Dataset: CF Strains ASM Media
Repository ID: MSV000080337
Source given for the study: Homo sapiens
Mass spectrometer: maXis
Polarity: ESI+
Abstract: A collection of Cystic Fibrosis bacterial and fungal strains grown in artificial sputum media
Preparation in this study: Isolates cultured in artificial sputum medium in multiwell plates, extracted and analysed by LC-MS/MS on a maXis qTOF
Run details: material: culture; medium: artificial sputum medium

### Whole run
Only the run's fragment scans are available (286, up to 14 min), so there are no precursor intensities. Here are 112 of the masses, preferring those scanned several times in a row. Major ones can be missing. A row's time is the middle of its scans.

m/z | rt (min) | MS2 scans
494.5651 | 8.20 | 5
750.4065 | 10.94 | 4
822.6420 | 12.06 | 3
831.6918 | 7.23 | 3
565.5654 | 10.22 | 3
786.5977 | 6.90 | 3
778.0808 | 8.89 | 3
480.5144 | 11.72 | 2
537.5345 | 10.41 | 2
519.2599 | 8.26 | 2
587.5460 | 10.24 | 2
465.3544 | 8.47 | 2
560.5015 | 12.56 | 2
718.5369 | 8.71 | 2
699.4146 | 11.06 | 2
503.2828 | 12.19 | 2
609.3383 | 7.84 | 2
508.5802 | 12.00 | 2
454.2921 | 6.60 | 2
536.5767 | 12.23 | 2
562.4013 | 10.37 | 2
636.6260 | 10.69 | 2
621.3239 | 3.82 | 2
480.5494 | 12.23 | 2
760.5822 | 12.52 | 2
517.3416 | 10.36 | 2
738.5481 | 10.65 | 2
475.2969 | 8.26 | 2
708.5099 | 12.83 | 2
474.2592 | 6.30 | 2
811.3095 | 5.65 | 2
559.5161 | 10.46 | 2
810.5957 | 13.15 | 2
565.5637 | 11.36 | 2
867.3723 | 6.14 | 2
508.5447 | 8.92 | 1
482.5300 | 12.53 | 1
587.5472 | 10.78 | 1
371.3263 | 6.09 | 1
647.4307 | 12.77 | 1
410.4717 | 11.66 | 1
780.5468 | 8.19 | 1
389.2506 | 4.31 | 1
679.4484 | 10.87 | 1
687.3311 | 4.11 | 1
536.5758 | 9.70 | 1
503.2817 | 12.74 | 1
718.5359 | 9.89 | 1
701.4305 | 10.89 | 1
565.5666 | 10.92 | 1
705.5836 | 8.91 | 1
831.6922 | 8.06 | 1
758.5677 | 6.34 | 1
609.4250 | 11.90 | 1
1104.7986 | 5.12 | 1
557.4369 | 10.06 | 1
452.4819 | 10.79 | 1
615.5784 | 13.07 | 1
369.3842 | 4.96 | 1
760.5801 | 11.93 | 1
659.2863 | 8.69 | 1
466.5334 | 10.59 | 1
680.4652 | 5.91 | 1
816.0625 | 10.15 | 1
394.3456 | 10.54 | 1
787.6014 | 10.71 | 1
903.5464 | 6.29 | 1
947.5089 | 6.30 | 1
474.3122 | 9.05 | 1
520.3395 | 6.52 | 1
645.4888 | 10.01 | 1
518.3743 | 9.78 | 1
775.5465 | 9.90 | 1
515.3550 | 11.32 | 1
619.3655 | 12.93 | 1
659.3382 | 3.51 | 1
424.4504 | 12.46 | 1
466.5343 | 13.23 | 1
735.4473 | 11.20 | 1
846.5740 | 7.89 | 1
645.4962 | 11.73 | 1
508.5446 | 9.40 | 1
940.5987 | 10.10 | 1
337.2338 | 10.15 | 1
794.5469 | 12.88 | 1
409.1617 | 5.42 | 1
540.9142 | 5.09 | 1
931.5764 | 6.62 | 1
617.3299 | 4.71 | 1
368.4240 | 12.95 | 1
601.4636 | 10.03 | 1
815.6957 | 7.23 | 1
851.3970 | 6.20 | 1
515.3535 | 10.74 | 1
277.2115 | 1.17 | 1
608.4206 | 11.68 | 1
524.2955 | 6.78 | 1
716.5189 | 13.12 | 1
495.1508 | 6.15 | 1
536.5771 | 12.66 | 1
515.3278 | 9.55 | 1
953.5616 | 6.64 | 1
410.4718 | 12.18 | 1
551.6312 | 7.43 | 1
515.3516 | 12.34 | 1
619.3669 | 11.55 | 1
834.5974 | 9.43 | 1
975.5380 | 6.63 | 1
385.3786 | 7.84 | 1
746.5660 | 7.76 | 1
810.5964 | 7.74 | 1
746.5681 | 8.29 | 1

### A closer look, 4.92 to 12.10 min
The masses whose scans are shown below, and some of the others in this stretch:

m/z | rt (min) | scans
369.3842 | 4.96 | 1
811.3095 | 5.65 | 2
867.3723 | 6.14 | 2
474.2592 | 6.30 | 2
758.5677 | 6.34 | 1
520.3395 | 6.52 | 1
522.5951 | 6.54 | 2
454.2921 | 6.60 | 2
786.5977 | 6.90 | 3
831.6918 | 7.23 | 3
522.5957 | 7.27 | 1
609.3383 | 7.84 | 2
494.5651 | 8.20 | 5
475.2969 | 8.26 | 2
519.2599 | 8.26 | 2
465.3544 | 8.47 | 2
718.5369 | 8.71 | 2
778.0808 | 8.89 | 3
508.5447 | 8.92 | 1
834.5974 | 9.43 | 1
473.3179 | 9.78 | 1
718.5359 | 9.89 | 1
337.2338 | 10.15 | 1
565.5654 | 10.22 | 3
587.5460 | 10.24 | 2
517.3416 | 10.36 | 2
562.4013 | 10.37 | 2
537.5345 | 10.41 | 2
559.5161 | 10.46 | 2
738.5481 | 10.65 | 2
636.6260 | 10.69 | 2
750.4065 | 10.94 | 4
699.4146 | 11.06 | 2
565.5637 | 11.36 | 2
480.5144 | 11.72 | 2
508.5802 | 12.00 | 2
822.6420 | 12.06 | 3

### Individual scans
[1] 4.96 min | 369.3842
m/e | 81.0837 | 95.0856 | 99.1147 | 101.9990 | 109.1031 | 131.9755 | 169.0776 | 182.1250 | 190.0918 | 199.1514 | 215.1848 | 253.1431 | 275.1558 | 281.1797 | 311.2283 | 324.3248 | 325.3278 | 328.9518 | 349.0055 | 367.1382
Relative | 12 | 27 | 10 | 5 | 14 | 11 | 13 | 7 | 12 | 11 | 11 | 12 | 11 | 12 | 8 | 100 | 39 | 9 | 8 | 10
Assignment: Likely formula C23H48N2O ([M+H]+, ion C23H49N2O+).

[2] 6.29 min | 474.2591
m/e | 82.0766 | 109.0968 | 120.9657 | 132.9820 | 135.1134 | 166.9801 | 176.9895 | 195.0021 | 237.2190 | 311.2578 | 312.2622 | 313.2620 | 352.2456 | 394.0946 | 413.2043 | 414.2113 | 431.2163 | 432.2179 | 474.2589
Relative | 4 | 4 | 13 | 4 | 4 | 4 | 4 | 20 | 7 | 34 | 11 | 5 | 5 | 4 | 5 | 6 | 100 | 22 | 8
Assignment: Likely formula C21H42NO7P ([M+Na]+, ion C21H42NNaO7P+). Class: Glycerophospholipids.
Peaks:
195.0021 = C3H9NaO6P+
237.2190 = C14H30NaO+
413.2043 = C19H35NaO6P+ (C2H7NO lost)
431.2163 = C19H37NaO7P+ (C2H5N lost)
474.2589 = C21H42NNaO7P+ (precursor)

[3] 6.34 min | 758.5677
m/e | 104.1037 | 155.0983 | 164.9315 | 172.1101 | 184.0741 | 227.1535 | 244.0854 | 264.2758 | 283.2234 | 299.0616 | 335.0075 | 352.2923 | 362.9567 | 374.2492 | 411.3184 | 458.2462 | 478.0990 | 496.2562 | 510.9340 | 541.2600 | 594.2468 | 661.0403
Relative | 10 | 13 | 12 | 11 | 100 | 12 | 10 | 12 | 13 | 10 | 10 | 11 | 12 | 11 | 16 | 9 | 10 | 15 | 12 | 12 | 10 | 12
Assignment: [M+H]+ of PC 34:2, C42H80NO8P (rule-based lipid annotation).
Peaks:
184.0741 = C5H15NO4P+
374.2492 = C26H32NO+

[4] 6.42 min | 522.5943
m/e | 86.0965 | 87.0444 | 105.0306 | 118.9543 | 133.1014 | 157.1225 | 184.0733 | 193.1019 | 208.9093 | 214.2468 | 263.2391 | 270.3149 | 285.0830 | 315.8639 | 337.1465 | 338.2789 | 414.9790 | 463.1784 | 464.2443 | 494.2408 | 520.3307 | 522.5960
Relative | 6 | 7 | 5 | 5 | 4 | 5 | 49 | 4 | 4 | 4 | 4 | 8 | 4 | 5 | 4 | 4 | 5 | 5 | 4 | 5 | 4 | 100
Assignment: Fragments with one fitting formula: 133.1014 C10H13+, 87.0444 C4H7O2+, 86.0965 C5H12N+.

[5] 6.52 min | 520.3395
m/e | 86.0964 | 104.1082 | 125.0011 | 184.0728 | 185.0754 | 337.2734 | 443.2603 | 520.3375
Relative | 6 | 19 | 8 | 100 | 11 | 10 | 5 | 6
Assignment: [M+H]+ of LPC 18:2, C26H50NO7P (rule-based lipid annotation).
Peaks:
86.0964 = C5H12N+
104.1082 = C5H14NO+
125.0011 = C2H6O4P+
184.0728 = C5H15NO4P+
337.2734 = C21H37O3+ (C5H14NO4P lost)
520.3375 = C26H51NO7P+ (precursor)

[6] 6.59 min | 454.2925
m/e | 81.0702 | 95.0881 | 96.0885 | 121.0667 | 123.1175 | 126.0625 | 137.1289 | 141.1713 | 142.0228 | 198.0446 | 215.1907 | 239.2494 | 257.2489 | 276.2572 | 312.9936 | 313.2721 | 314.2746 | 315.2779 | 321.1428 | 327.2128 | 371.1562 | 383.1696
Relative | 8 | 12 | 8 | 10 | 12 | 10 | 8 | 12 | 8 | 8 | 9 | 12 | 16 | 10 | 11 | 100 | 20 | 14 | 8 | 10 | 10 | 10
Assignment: [M+H]+ of LPE 16:0, C21H44NO7P (rule-based lipid annotation).
Peaks:
81.0702 = C6H9+
123.1175 = C9H15+
257.2489 = C16H33O2+ (C5H12NO5P lost)
313.2721 = C19H37O3+ (C2H8NO4P lost)

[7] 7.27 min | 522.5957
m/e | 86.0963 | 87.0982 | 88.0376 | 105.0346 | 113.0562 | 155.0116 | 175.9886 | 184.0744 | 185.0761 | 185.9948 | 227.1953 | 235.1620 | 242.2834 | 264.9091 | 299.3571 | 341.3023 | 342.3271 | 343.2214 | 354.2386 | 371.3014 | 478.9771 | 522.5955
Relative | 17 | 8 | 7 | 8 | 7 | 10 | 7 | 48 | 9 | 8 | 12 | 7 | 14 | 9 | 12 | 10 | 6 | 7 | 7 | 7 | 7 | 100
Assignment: Fragments with one fitting formula: 86.0963 C5H12N+.

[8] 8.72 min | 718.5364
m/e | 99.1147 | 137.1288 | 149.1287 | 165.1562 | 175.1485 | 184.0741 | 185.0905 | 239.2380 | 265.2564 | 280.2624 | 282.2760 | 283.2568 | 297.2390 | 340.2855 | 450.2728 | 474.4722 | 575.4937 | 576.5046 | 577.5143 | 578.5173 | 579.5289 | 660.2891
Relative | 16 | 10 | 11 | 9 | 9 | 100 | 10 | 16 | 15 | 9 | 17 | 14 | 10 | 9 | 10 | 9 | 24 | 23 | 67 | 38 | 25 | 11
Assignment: Ion formula C39H77NO8P+; adduct and structure open. Class: Glycerophospholipids.
Peaks:
175.1485 = C13H19+
184.0741 = C5H15NO4P+
239.2380 = C16H31O+
280.2624 = C18H34NO+
340.2855 = C20H38NO3+
578.5173 = C36H68NO4+ (C3H9O4P lost)

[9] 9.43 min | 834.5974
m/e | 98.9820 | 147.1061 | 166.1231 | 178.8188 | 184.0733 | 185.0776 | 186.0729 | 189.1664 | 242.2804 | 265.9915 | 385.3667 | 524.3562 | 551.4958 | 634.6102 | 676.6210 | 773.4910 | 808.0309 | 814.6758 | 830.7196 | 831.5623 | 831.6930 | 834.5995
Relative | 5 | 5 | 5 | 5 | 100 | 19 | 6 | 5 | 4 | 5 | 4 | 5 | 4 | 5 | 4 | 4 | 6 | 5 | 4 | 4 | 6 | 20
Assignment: Fragments are those of a phosphatidylcholine. Mass fits PC 40:6, C48H84NO8P, as [M+H]+. Only the total of carbons and double bonds is known.
Peaks:
166.1231 = C10H16NO+
184.0733 = C5H15NO4P+
385.3667 = C24H49O3+
834.5995 = C48H85NO8P+ (precursor)

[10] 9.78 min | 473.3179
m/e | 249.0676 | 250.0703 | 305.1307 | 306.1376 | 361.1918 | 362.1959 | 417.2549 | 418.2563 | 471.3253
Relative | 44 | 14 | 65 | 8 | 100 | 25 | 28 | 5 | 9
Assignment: Likely formula C29H45O3P ([M+H]+, ion C29H46O3P+).
Chance of each structure for C29H45O3P [M+H]+:
CC(C)(C)c1ccc(OP(C)(=O)Oc2ccc(C(C)(C)C)cc2C(C)(C)C)c(C(C)(C)C)c1: 0.25
bis(2,4-ditert-butylphenyl) methyl phosphite, COP(Oc1ccc(C(C)(C)C)cc1C(C)(C)C)Oc1ccc(C(C)(C)C)cc1C(C)(C)C: 0.14
Cc1cc(C(C)(C)C)c(OP(O)Oc2ccc(C(C)(C)C)cc2C(C)(C)C)c(C(C)(C)C)c1: 0.11
not listed: 0.50
Peaks:
249.0676 = C13H14O3P+
305.1307 = C17H22O3P+ (C12H24 lost)
361.1918 = C21H30O3P+ (C8H16 lost)
417.2549 = C25H38O3P+ (C4H8 lost)

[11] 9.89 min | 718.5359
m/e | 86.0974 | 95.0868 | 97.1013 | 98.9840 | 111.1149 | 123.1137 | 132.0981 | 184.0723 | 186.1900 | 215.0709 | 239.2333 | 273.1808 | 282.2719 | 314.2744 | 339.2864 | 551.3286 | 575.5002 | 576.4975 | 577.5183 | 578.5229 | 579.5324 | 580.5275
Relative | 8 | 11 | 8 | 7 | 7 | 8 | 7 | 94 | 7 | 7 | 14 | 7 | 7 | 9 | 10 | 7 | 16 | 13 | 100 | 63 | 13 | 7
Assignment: Ion formula C39H77NO8P+; adduct and structure open. Class: Glycerophospholipids.
Peaks:
86.0974 = C5H12N+
95.0868 = C7H11+
97.1013 = C7H13+
98.9840 = H4O4P+
184.0723 = C5H15NO4P+
215.0709 = C13H11O3+
576.4975 = C36H66NO4+
577.5183 = C37H69O4+ (C2H8NO4P lost)
578.5229 = C33H73NO4P+ (C6H4O4 lost)
579.5324 = C37H71O4+ (C2H6NO4P lost)

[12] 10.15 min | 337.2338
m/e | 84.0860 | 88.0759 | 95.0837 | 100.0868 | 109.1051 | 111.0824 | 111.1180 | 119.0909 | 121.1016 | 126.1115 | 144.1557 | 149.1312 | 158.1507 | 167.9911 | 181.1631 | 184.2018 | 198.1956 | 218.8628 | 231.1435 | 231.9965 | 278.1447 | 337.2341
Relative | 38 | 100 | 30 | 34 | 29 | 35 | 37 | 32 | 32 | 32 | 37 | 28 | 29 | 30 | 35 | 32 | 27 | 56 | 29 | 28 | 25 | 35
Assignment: Fragments with one fitting formula: 121.1016 C9H13+, 111.1180 C8H15+, 88.0759 C4H10NO+.

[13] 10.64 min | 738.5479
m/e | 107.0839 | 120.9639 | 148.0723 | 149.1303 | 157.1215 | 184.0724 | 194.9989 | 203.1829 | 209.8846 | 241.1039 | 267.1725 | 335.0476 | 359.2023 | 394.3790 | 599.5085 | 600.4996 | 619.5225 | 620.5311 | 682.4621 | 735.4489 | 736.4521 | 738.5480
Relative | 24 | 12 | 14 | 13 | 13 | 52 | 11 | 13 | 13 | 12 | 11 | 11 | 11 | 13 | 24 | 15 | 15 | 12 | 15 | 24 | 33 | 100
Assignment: [M+H]+ of PC O-34:5, C42H76NO7P (rule-based lipid annotation).
Peaks:
157.1215 = C9H17O2+
184.0724 = C5H15NO4P+
359.2023 = C25H27O2+
599.5085 = C39H67O4+ (C3H10NO3P lost)
600.4996 = C38H66NO4+ (C4H11O3P lost)
619.5225 = C39H72O3P+ (C3H5NO4 lost)
738.5480 = C42H77NO7P+ (precursor)

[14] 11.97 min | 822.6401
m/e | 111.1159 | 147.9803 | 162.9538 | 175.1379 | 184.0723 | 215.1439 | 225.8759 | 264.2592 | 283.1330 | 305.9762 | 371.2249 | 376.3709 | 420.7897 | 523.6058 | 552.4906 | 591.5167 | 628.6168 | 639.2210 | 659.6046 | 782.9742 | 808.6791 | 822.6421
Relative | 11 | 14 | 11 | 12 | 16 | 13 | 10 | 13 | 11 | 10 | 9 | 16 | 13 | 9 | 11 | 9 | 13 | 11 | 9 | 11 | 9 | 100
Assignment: Lipid: PC O-40:5 (C48H88NO7P, [M+H]+).
Peaks:
111.1159 = C8H15+
147.9803 = C3H3NO4P+
184.0723 = C5H15NO4P+
215.1439 = C15H19O+
822.6421 = C48H89NO7P+ (precursor)

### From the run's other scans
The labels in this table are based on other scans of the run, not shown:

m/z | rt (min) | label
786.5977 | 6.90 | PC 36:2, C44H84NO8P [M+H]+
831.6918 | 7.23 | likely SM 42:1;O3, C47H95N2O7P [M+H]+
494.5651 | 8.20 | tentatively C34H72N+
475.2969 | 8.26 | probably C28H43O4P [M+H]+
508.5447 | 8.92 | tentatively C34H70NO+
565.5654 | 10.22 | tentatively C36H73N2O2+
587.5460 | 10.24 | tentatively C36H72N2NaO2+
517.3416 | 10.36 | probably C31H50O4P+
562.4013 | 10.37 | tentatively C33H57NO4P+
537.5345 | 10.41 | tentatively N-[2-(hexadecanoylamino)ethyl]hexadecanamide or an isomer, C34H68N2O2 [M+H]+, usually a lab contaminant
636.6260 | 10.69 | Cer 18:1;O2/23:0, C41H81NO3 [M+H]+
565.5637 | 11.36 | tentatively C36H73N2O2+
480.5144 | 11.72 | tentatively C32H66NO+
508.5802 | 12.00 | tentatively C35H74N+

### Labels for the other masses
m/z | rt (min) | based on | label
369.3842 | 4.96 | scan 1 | probably C23H48N2O [M+H]+
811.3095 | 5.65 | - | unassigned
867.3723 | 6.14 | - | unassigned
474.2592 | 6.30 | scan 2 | probably C21H42NO7P [M+Na]+
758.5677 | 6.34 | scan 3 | PC 34:2, C42H80NO8P [M+H]+
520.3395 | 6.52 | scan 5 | LPC 18:2, C26H50NO7P [M+H]+
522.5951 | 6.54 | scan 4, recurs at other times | unassigned (perhaps background, or a peak's tail)
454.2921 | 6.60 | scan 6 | LPE 16:0, C21H44NO7P [M+H]+
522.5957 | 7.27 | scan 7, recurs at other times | unassigned (perhaps background, or a peak's tail)
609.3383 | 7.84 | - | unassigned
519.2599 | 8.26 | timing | probably [M+2Na-H]+ of the molecule that gives 475.2969 (C28H43O4P)
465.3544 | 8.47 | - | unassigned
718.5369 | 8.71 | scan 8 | C39H77NO8P+
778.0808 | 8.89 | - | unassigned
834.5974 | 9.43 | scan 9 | PC 40:6, C48H84NO8P [M+H]+
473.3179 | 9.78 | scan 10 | probably C29H45O3P [M+H]+
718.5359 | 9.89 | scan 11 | C39H77NO8P+
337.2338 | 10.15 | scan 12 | unassigned
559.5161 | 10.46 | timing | probably [M+Na]+ of the molecule that gives 537.5345 (tentatively N-[2-(hexadecanoylamino)ethyl]hexadecanamide or an isomer), usually a lab contaminant
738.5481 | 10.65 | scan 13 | PC O-34:5, C42H76NO7P [M+H]+
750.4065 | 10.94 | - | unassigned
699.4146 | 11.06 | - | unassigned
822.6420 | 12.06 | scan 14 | PC O-40:5, C48H88NO7P [M+H]+

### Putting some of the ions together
- At 8.26 min, 2 masses probably come from one molecule, C28H43O4P: 475.2969 [M+H]+ and 519.2599 [M+2Na-H]+.
- At 10.41 min, 2 masses probably come from one molecule, tentatively N-[2-(hexadecanoylamino)ethyl]hexadecanamide or an isomer (C34H68N2O2), usually a lab contaminant: 537.5345 [M+H]+ and 559.5161 [M+Na]+.